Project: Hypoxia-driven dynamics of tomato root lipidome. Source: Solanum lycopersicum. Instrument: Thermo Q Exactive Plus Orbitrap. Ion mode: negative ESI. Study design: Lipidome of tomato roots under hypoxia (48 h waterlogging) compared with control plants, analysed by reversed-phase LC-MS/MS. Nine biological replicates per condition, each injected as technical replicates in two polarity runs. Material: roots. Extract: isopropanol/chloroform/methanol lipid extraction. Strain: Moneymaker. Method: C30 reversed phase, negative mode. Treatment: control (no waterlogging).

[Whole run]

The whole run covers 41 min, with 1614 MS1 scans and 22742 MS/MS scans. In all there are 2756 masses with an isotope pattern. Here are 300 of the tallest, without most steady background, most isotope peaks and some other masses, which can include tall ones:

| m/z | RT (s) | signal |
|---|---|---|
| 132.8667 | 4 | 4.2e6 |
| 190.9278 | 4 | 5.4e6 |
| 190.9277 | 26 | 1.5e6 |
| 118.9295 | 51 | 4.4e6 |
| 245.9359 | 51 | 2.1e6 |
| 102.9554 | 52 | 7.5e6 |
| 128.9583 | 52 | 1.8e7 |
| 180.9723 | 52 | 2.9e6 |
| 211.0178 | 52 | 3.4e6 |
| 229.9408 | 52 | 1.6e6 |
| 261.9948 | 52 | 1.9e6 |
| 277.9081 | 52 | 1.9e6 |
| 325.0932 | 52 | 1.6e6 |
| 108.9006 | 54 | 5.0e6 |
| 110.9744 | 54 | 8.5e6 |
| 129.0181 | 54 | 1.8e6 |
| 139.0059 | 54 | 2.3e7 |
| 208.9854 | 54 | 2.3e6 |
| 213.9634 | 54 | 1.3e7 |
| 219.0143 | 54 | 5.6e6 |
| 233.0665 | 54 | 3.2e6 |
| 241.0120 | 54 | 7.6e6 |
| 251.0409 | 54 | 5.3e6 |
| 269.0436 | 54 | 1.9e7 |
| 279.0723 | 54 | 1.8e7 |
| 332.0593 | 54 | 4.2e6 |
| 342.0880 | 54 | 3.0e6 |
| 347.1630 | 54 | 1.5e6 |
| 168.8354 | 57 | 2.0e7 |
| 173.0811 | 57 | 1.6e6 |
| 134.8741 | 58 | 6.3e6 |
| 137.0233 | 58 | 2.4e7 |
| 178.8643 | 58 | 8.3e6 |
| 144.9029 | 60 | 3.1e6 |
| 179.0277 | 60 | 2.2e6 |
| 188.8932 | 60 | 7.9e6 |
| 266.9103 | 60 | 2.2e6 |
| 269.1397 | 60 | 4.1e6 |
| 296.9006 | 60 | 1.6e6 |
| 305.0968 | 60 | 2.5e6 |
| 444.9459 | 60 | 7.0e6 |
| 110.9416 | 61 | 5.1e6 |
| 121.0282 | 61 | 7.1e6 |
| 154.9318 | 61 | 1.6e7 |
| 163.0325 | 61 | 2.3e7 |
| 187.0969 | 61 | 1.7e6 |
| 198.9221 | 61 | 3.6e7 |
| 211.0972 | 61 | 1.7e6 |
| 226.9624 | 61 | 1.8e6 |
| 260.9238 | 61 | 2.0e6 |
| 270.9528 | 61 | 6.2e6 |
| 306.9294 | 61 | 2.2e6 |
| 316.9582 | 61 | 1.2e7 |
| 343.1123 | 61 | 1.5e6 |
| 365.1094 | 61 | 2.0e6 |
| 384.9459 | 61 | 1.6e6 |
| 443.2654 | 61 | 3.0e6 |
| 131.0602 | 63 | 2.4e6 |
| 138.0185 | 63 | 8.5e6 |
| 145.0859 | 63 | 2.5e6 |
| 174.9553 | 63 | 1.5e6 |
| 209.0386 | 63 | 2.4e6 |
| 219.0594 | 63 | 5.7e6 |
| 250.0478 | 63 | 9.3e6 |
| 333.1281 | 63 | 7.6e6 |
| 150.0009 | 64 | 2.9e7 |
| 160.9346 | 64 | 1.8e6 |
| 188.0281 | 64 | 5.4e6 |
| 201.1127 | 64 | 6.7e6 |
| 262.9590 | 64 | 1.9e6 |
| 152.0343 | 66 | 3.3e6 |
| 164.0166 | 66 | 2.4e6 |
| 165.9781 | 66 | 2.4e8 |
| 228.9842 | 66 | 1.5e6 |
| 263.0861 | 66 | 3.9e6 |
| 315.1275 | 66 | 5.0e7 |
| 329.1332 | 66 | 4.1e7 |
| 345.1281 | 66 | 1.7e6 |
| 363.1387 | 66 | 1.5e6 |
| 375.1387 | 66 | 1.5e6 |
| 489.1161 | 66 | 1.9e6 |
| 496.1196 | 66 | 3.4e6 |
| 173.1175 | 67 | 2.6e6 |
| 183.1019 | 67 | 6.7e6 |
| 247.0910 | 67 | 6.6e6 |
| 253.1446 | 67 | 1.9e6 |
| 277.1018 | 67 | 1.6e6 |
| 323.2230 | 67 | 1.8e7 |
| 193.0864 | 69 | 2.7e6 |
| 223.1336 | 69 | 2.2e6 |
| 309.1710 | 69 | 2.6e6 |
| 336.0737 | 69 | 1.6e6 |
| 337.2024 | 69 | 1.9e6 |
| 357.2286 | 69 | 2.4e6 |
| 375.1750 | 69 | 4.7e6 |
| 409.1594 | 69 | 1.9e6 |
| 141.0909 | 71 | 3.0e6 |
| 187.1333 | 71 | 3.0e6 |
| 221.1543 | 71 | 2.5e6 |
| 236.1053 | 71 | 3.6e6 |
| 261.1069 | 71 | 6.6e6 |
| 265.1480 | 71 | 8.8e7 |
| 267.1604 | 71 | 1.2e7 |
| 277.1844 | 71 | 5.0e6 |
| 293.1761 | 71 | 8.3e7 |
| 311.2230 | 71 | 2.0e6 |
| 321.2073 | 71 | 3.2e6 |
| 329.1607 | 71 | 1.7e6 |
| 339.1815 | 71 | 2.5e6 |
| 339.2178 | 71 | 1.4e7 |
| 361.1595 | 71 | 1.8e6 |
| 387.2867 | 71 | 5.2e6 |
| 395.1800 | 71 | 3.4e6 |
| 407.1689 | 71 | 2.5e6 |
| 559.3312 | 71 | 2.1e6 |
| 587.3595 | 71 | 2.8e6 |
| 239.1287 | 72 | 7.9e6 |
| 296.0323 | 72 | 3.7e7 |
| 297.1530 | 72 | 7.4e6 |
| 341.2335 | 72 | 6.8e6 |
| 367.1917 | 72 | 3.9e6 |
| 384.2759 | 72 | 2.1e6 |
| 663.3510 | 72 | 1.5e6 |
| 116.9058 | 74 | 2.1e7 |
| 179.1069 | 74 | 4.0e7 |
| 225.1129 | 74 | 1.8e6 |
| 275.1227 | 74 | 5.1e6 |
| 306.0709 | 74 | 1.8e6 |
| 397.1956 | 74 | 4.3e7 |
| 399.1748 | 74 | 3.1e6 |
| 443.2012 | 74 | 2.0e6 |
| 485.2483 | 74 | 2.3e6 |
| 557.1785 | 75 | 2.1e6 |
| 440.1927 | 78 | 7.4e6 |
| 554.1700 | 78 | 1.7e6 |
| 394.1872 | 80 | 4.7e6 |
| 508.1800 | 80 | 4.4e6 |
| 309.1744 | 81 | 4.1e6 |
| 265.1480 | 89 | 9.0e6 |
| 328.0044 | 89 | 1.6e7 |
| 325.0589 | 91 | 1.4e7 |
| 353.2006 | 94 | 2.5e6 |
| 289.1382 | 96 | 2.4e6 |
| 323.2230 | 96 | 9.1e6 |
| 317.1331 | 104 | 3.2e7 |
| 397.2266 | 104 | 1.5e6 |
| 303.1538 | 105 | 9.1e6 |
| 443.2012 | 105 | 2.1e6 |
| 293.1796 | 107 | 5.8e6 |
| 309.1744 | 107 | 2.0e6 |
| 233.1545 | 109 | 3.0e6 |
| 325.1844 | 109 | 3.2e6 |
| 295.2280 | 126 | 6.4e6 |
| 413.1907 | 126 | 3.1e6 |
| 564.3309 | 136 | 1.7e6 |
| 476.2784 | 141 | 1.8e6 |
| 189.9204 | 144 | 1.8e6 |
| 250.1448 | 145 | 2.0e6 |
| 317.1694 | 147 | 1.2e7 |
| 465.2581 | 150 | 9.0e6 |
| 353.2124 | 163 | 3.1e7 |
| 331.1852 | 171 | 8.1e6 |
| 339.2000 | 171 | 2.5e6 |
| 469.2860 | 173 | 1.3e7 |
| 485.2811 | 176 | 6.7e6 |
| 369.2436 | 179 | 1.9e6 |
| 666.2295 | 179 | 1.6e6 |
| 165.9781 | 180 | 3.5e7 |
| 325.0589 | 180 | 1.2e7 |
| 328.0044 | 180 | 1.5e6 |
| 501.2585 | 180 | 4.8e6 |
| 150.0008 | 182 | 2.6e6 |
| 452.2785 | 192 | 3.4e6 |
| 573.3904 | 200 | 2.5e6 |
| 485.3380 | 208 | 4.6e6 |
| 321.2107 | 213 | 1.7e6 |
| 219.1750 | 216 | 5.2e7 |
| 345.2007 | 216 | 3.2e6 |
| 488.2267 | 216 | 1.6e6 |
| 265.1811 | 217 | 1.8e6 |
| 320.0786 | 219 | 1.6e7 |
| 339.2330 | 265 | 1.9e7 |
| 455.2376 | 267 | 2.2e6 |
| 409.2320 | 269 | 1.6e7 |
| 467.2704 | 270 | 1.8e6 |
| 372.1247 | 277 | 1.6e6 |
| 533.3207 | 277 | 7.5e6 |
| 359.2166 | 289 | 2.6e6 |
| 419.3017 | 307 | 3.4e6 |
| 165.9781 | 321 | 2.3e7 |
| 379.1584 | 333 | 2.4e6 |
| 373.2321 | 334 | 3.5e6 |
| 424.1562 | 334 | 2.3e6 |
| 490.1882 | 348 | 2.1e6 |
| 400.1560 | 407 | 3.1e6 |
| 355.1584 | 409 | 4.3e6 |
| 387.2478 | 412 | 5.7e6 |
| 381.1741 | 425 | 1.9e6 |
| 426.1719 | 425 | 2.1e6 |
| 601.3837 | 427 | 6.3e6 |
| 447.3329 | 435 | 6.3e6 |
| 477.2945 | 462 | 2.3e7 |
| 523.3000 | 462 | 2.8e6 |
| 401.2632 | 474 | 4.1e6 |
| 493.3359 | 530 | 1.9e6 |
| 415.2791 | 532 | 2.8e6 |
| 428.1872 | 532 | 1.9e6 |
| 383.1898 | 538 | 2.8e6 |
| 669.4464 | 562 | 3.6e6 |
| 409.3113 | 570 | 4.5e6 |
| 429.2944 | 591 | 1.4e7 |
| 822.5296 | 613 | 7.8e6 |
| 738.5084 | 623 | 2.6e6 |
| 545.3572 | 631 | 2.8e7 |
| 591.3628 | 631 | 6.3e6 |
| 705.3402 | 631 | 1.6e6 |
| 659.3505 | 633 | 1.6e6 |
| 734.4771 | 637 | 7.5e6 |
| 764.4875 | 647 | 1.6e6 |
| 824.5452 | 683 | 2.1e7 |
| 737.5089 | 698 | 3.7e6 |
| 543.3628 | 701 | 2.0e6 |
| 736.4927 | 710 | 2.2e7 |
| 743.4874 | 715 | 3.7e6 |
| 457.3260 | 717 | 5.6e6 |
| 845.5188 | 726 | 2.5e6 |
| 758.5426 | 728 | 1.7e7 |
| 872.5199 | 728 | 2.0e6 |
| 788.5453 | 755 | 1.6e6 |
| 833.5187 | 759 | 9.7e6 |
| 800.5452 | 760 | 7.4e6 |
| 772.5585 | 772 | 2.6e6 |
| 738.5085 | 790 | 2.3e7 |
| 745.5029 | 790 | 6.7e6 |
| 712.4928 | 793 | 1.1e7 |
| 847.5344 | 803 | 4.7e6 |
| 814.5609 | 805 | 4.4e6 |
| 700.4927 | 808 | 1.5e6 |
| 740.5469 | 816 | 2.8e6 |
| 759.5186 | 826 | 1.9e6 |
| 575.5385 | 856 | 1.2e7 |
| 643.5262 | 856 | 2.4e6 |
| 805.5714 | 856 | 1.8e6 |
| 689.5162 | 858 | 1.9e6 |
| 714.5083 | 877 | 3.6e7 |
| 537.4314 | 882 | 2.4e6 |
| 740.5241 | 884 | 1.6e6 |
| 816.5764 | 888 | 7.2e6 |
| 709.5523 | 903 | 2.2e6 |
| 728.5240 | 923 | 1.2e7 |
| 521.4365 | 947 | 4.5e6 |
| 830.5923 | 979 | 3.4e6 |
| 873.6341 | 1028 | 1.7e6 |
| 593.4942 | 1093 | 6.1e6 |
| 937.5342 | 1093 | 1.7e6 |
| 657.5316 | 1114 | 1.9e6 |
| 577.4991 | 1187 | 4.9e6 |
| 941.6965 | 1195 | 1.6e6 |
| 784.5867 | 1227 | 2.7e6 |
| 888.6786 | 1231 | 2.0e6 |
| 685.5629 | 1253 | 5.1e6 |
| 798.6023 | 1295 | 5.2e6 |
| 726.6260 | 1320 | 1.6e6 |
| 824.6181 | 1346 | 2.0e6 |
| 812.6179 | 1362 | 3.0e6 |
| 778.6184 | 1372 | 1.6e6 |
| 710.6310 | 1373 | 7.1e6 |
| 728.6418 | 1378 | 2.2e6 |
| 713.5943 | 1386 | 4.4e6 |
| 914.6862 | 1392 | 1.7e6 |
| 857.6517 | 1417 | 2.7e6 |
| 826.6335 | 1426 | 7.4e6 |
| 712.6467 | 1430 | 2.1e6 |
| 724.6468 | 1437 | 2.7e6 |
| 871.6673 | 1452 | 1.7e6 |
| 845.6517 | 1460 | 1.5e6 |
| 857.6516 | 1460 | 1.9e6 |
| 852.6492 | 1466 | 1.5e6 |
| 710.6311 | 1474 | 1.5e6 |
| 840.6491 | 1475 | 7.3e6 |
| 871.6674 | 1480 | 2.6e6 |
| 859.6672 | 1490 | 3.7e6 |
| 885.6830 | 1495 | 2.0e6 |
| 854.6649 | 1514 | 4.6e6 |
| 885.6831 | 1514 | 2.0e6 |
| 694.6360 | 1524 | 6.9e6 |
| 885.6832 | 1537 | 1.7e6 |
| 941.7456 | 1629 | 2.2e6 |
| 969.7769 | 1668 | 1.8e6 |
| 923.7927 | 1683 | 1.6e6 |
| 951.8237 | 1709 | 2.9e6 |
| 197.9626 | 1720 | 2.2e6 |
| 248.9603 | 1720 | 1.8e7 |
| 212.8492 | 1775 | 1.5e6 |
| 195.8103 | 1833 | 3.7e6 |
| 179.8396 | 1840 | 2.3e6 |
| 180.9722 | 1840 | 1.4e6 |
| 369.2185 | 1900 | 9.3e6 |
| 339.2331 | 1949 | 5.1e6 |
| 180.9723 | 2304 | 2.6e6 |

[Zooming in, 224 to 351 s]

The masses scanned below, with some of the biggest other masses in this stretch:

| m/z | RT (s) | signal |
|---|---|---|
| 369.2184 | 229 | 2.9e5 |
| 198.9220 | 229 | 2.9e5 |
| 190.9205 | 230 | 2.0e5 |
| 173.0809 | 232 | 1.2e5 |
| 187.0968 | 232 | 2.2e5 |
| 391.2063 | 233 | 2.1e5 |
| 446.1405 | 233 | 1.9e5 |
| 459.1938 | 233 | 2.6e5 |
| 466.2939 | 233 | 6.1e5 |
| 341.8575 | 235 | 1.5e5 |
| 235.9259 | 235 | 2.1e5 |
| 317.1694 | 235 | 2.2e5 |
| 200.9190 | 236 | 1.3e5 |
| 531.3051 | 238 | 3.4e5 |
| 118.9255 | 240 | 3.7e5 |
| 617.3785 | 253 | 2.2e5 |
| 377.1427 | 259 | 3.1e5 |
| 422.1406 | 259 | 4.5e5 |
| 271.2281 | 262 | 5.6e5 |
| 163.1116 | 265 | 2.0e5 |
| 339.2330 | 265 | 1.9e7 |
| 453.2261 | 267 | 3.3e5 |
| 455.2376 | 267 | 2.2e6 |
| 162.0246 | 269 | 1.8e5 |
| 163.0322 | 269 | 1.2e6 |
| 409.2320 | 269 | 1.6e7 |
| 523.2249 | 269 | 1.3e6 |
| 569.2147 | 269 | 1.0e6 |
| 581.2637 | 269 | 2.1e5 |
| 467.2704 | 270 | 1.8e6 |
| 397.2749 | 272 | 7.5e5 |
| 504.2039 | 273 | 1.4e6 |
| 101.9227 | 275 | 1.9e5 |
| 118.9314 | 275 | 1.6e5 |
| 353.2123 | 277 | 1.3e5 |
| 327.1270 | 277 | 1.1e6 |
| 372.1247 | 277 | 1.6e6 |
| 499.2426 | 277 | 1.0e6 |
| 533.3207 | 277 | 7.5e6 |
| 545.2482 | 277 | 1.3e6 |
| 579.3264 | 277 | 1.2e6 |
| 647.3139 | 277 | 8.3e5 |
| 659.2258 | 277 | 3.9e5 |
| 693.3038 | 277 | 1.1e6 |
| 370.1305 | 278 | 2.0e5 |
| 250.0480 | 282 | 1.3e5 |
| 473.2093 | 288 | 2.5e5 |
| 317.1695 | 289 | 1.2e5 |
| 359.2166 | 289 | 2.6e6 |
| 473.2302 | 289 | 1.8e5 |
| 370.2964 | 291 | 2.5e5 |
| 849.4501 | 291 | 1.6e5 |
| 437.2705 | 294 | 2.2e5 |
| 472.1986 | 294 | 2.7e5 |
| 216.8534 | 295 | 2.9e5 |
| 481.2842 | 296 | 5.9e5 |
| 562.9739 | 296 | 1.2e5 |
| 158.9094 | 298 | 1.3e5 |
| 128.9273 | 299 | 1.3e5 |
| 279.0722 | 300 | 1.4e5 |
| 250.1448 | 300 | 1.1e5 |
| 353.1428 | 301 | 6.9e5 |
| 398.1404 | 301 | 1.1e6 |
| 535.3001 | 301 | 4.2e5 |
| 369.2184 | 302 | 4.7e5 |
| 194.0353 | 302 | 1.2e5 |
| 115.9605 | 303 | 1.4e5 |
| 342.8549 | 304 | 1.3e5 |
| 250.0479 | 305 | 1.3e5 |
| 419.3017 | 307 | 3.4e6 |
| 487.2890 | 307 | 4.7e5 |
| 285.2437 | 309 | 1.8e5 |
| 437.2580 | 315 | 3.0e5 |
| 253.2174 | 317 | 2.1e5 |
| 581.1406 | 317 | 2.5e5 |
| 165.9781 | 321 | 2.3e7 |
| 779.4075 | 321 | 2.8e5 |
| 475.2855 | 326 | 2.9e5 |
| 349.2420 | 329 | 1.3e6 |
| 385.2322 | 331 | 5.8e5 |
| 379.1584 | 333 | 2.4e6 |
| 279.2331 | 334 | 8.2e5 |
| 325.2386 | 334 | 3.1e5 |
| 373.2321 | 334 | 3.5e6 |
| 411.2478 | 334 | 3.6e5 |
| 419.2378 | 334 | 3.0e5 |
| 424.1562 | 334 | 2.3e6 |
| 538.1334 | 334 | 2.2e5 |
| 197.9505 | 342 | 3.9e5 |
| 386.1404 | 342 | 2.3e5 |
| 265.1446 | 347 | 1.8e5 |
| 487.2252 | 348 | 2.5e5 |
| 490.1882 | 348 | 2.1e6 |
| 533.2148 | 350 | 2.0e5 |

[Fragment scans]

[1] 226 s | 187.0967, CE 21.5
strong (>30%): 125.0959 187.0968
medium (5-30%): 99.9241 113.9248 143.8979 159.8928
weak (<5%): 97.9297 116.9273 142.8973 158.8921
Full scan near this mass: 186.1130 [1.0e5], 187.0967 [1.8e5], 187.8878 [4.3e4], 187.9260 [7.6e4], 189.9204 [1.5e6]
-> Likely inorganic or metal-containing ion. This scan alone may not settle the call. Confidence 0.78.

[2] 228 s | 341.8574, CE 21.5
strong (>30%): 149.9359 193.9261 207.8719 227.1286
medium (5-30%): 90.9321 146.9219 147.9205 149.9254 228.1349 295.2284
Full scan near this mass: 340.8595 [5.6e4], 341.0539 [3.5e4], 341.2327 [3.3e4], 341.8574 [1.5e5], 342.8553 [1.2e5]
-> Likely inorganic or metal-containing ion. This scan alone may not settle the call. Confidence 0.78.

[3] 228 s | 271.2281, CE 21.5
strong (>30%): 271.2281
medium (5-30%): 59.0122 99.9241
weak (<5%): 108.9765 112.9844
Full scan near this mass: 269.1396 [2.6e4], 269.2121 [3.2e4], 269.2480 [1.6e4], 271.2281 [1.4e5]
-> Ion formula probably C16H31O3-.

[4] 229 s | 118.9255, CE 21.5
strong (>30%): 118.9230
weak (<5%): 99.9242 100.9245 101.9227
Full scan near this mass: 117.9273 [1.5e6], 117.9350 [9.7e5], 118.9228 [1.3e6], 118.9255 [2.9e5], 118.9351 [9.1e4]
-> Likely inorganic or metal-containing ion. Confidence 0.80.

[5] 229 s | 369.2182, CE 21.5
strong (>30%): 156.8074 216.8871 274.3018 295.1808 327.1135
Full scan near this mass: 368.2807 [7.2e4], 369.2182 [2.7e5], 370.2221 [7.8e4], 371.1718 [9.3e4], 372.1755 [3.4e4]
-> Ion formula probably C22H29N2O3-. This scan alone may not settle the call.

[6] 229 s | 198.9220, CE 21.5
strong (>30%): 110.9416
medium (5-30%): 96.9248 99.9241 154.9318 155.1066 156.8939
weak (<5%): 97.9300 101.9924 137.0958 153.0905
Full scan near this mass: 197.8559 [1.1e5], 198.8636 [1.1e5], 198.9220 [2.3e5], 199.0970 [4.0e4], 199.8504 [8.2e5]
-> Likely inorganic or metal-containing ion. Confidence 0.80.

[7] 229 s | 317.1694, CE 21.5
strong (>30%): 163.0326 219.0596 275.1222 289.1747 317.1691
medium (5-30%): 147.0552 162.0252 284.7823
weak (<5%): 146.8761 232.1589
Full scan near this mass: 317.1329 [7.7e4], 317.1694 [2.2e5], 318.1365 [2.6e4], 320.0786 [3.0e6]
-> Precursor loses CO to 289.1747, C3H6 to 275.1222.

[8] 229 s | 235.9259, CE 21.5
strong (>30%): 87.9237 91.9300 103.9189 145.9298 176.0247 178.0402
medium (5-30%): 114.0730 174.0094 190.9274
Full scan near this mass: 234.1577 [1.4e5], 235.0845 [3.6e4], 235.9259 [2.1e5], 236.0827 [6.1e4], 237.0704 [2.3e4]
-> Likely inorganic or metal-containing ion. Confidence 0.80.

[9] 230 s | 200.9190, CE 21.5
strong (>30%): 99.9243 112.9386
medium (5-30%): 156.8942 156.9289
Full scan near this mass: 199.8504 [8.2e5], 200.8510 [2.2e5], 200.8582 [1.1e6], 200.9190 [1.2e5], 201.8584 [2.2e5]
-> Likely inorganic or metal-containing ion. Confidence 0.80. The spectrum may be mixed.

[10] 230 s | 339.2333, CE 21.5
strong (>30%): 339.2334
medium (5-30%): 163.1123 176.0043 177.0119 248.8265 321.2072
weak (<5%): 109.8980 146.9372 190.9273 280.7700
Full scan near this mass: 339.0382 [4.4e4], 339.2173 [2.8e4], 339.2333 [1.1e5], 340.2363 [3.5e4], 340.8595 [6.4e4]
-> Composition C23H31O2-; not identified further.

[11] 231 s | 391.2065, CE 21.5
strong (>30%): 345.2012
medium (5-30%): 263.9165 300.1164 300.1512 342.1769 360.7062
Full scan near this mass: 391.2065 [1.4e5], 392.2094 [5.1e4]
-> Precursor loses CH2O2 to 345.2012. Candidate ion formulas, none certain: C21H31N2O3S-, score 0.50.

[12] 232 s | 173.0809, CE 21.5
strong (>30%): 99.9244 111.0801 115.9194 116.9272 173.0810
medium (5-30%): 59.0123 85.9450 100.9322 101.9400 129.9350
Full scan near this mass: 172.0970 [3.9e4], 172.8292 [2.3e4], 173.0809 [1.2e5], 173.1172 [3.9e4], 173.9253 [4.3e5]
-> Likely inorganic or metal-containing ion. Confidence 0.80.

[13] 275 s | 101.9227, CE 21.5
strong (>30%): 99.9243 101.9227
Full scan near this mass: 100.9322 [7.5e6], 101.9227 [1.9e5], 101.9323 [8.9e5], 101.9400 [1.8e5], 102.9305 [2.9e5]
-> Likely inorganic or metal-containing ion. This scan alone may not settle the call. Confidence 0.78. The spectrum may be mixed.

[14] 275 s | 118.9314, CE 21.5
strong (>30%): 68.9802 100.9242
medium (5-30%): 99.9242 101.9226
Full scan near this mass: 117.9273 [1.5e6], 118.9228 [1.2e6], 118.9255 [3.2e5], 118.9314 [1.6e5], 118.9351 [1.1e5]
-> Likely inorganic or metal-containing ion. Confidence 0.80. The spectrum may be mixed.

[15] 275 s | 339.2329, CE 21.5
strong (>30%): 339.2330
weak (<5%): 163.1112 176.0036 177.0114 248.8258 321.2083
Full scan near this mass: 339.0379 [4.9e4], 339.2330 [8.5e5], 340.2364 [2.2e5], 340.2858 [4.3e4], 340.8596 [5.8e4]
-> Composition C23H31O2-; not identified further. This scan alone may not settle the call.

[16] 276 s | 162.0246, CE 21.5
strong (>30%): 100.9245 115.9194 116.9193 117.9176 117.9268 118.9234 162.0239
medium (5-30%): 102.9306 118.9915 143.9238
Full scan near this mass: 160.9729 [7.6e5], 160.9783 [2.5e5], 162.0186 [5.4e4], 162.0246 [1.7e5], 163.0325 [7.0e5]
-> Likely inorganic or metal-containing ion. Confidence 0.80.

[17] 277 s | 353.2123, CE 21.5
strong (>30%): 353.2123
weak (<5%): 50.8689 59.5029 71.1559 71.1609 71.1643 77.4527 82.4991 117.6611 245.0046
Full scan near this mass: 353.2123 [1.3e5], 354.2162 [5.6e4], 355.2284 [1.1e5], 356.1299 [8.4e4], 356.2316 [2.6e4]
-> Composition C23H29O3-; not identified further. This scan alone may not settle the call.

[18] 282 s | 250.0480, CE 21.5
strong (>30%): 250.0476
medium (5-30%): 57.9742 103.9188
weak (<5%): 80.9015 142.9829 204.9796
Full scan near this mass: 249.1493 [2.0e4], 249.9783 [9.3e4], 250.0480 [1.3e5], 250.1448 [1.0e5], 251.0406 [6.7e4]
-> Likely inorganic or metal-containing ion. Confidence 0.65. The spectrum may be mixed.

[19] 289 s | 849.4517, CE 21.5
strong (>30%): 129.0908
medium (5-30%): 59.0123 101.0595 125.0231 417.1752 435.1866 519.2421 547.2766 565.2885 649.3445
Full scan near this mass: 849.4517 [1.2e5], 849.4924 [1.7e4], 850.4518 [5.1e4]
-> Ion formula probably C41H69O18-.

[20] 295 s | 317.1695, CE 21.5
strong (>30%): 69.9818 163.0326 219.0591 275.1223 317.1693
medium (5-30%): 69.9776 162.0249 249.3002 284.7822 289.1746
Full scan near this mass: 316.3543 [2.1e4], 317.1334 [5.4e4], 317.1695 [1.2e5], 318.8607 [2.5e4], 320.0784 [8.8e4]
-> Precursor loses CO to 289.1746, C3H6 to 275.1223.

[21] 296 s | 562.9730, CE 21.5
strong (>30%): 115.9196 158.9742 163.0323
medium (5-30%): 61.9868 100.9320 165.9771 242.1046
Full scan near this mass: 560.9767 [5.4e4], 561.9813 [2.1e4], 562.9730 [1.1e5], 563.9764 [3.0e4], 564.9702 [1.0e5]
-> Likely inorganic or metal-containing ion. Confidence 0.80.

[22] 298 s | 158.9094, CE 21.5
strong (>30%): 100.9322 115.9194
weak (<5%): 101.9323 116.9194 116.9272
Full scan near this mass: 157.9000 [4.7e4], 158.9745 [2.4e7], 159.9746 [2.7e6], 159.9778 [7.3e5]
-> Likely inorganic or metal-containing ion. Confidence 0.80. The spectrum may be mixed.

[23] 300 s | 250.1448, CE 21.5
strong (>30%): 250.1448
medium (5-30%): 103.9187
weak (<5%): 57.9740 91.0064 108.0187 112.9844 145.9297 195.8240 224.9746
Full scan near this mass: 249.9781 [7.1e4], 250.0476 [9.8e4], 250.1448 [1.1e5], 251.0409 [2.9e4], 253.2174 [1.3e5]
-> Likely inorganic or metal-containing ion. This scan alone may not settle the call. Confidence 0.78. The spectrum may be mixed.

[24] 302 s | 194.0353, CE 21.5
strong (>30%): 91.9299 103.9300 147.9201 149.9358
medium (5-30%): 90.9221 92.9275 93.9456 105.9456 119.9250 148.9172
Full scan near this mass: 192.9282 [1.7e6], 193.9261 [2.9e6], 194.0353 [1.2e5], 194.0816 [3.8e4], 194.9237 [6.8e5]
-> Likely inorganic or metal-containing ion. Confidence 0.80. The spectrum may be mixed.

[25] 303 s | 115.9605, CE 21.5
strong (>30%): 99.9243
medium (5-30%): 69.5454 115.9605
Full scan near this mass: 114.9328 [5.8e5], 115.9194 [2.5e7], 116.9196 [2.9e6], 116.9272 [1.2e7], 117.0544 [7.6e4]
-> Likely inorganic or metal-containing ion. This scan alone may not settle the call. Confidence 0.78. The spectrum may be mixed.

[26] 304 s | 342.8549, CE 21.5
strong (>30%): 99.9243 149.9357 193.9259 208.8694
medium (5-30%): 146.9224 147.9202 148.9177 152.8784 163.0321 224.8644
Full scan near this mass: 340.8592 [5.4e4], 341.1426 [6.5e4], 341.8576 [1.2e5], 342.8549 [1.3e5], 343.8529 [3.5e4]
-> Likely inorganic or metal-containing ion. Confidence 0.80.

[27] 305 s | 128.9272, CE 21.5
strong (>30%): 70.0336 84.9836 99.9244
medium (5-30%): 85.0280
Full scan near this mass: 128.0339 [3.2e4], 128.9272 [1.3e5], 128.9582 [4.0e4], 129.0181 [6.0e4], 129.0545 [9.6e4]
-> Likely inorganic or metal-containing ion. This scan alone may not settle the call. Confidence 0.78. The spectrum may be mixed.

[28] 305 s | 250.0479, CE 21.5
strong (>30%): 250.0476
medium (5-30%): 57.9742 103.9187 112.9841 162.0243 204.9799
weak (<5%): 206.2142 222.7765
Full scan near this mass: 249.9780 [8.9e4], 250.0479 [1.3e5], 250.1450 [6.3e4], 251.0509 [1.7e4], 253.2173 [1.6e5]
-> Likely inorganic or metal-containing ion. Confidence 0.80. The spectrum may be mixed.

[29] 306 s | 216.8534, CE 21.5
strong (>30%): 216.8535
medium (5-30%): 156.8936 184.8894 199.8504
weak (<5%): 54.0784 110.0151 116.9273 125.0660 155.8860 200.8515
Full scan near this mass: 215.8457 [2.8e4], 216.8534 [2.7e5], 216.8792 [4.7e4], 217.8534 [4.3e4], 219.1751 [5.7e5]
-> Likely inorganic or metal-containing ion. Confidence 0.80.

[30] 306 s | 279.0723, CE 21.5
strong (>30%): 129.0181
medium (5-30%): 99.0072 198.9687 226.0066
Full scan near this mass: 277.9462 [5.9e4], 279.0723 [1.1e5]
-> Composition C10H15O9-; not identified further. This scan alone may not settle the call.

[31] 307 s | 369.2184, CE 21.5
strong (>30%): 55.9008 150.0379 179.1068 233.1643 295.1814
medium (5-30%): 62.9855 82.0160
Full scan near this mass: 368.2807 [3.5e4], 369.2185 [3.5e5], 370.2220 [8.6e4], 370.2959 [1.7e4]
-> Ion formula probably C22H29N2O3-. This scan alone may not settle the call.

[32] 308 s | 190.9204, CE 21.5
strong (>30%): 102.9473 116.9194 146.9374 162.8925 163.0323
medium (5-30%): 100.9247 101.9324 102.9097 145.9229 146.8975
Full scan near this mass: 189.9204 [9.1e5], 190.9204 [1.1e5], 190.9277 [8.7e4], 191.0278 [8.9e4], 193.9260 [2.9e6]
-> Likely inorganic or metal-containing ion. Confidence 0.80. The spectrum may be mixed.

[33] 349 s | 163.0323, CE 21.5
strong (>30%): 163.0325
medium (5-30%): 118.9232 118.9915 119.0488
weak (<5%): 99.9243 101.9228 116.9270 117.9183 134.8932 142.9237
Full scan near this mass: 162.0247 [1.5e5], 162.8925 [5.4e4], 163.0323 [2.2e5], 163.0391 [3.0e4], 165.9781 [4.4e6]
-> Likely inorganic or metal-containing ion. Confidence 0.80.

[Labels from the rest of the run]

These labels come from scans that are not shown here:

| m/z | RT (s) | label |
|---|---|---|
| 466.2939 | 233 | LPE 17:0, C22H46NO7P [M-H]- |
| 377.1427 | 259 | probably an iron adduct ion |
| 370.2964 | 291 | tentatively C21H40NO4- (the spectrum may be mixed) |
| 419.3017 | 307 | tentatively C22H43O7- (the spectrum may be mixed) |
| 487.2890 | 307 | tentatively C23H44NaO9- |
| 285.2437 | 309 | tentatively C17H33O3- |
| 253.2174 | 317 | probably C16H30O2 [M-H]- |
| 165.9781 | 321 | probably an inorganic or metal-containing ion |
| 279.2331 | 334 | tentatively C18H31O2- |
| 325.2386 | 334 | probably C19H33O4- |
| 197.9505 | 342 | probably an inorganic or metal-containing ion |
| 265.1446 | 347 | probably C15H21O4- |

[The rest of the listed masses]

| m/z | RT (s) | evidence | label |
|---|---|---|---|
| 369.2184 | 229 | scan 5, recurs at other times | tentatively C22H29N2O3- (perhaps background, or a peak's tail) |
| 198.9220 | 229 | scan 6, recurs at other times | probably an inorganic or metal-containing ion (perhaps background, or a peak's tail) |
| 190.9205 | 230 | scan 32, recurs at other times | probably an inorganic or metal-containing ion (perhaps background, or a peak's tail) |
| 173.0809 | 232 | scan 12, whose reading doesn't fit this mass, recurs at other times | unassigned (perhaps background, or a peak's tail) |
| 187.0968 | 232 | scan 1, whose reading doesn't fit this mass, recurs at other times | unassigned (perhaps background, or a peak's tail) |
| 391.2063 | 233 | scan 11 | unassigned |
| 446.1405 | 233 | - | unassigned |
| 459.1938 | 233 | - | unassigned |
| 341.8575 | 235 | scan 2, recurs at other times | probably an inorganic or metal-containing ion (perhaps background, or a peak's tail) |
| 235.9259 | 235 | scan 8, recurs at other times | probably an inorganic or metal-containing ion (perhaps background, or a peak's tail) |
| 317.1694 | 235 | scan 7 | unassigned |
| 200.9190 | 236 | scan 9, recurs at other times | probably an inorganic or metal-containing ion (perhaps background, or a peak's tail) |
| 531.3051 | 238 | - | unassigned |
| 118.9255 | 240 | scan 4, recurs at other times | probably an inorganic or metal-containing ion (perhaps background, or a peak's tail) |
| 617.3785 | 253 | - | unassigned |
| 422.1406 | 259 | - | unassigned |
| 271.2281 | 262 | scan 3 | tentatively C16H31O3- |
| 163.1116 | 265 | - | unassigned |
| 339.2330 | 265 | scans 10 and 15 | probably C23H31O2- |
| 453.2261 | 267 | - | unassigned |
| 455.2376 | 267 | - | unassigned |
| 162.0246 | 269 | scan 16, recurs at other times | probably an inorganic or metal-containing ion (perhaps background, or a peak's tail) |
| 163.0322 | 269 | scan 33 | probably an inorganic or metal-containing ion |
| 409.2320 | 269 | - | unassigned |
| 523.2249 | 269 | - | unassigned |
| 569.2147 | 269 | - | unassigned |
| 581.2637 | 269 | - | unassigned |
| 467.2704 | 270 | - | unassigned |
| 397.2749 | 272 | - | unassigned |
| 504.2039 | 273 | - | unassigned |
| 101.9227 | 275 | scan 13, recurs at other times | probably an inorganic or metal-containing ion (perhaps background, or a peak's tail) |
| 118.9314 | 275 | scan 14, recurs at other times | probably an inorganic or metal-containing ion (perhaps background, or a peak's tail) |
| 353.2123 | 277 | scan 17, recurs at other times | probably C23H29O3- (perhaps background, or a peak's tail) |
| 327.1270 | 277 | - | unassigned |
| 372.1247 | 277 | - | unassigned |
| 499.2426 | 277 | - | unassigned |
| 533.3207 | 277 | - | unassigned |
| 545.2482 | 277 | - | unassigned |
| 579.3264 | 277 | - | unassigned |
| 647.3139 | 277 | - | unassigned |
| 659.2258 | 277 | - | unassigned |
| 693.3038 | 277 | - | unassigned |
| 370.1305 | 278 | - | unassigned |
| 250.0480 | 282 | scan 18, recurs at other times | probably an inorganic or metal-containing ion (perhaps background, or a peak's tail) |
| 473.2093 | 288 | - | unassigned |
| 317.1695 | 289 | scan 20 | unassigned |
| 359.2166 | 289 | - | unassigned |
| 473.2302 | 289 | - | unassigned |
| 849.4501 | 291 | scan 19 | tentatively C41H69O18- |
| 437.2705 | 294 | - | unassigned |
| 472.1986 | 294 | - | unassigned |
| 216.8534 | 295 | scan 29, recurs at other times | probably an inorganic or metal-containing ion (perhaps background, or a peak's tail) |
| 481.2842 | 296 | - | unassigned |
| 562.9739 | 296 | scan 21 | probably an inorganic or metal-containing ion |
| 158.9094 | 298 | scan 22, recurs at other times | probably an inorganic or metal-containing ion (perhaps background, or a peak's tail) |
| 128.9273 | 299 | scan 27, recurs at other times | probably an inorganic or metal-containing ion (perhaps background, or a peak's tail) |
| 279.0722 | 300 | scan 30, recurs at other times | probably C10H15O9- (perhaps background, or a peak's tail) |
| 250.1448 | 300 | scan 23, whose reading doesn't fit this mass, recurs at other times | unassigned (perhaps background, or a peak's tail) |
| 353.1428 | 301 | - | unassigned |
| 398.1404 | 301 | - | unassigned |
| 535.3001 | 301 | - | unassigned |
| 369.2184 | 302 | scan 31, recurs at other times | tentatively C22H29N2O3- (perhaps background, or a peak's tail) |
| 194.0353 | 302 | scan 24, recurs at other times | probably an inorganic or metal-containing ion (perhaps background, or a peak's tail) |
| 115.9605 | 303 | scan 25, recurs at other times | probably an inorganic or metal-containing ion (perhaps background, or a peak's tail) |
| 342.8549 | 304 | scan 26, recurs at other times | probably an inorganic or metal-containing ion (perhaps background, or a peak's tail) |
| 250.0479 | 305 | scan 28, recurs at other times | probably an inorganic or metal-containing ion (perhaps background, or a peak's tail) |
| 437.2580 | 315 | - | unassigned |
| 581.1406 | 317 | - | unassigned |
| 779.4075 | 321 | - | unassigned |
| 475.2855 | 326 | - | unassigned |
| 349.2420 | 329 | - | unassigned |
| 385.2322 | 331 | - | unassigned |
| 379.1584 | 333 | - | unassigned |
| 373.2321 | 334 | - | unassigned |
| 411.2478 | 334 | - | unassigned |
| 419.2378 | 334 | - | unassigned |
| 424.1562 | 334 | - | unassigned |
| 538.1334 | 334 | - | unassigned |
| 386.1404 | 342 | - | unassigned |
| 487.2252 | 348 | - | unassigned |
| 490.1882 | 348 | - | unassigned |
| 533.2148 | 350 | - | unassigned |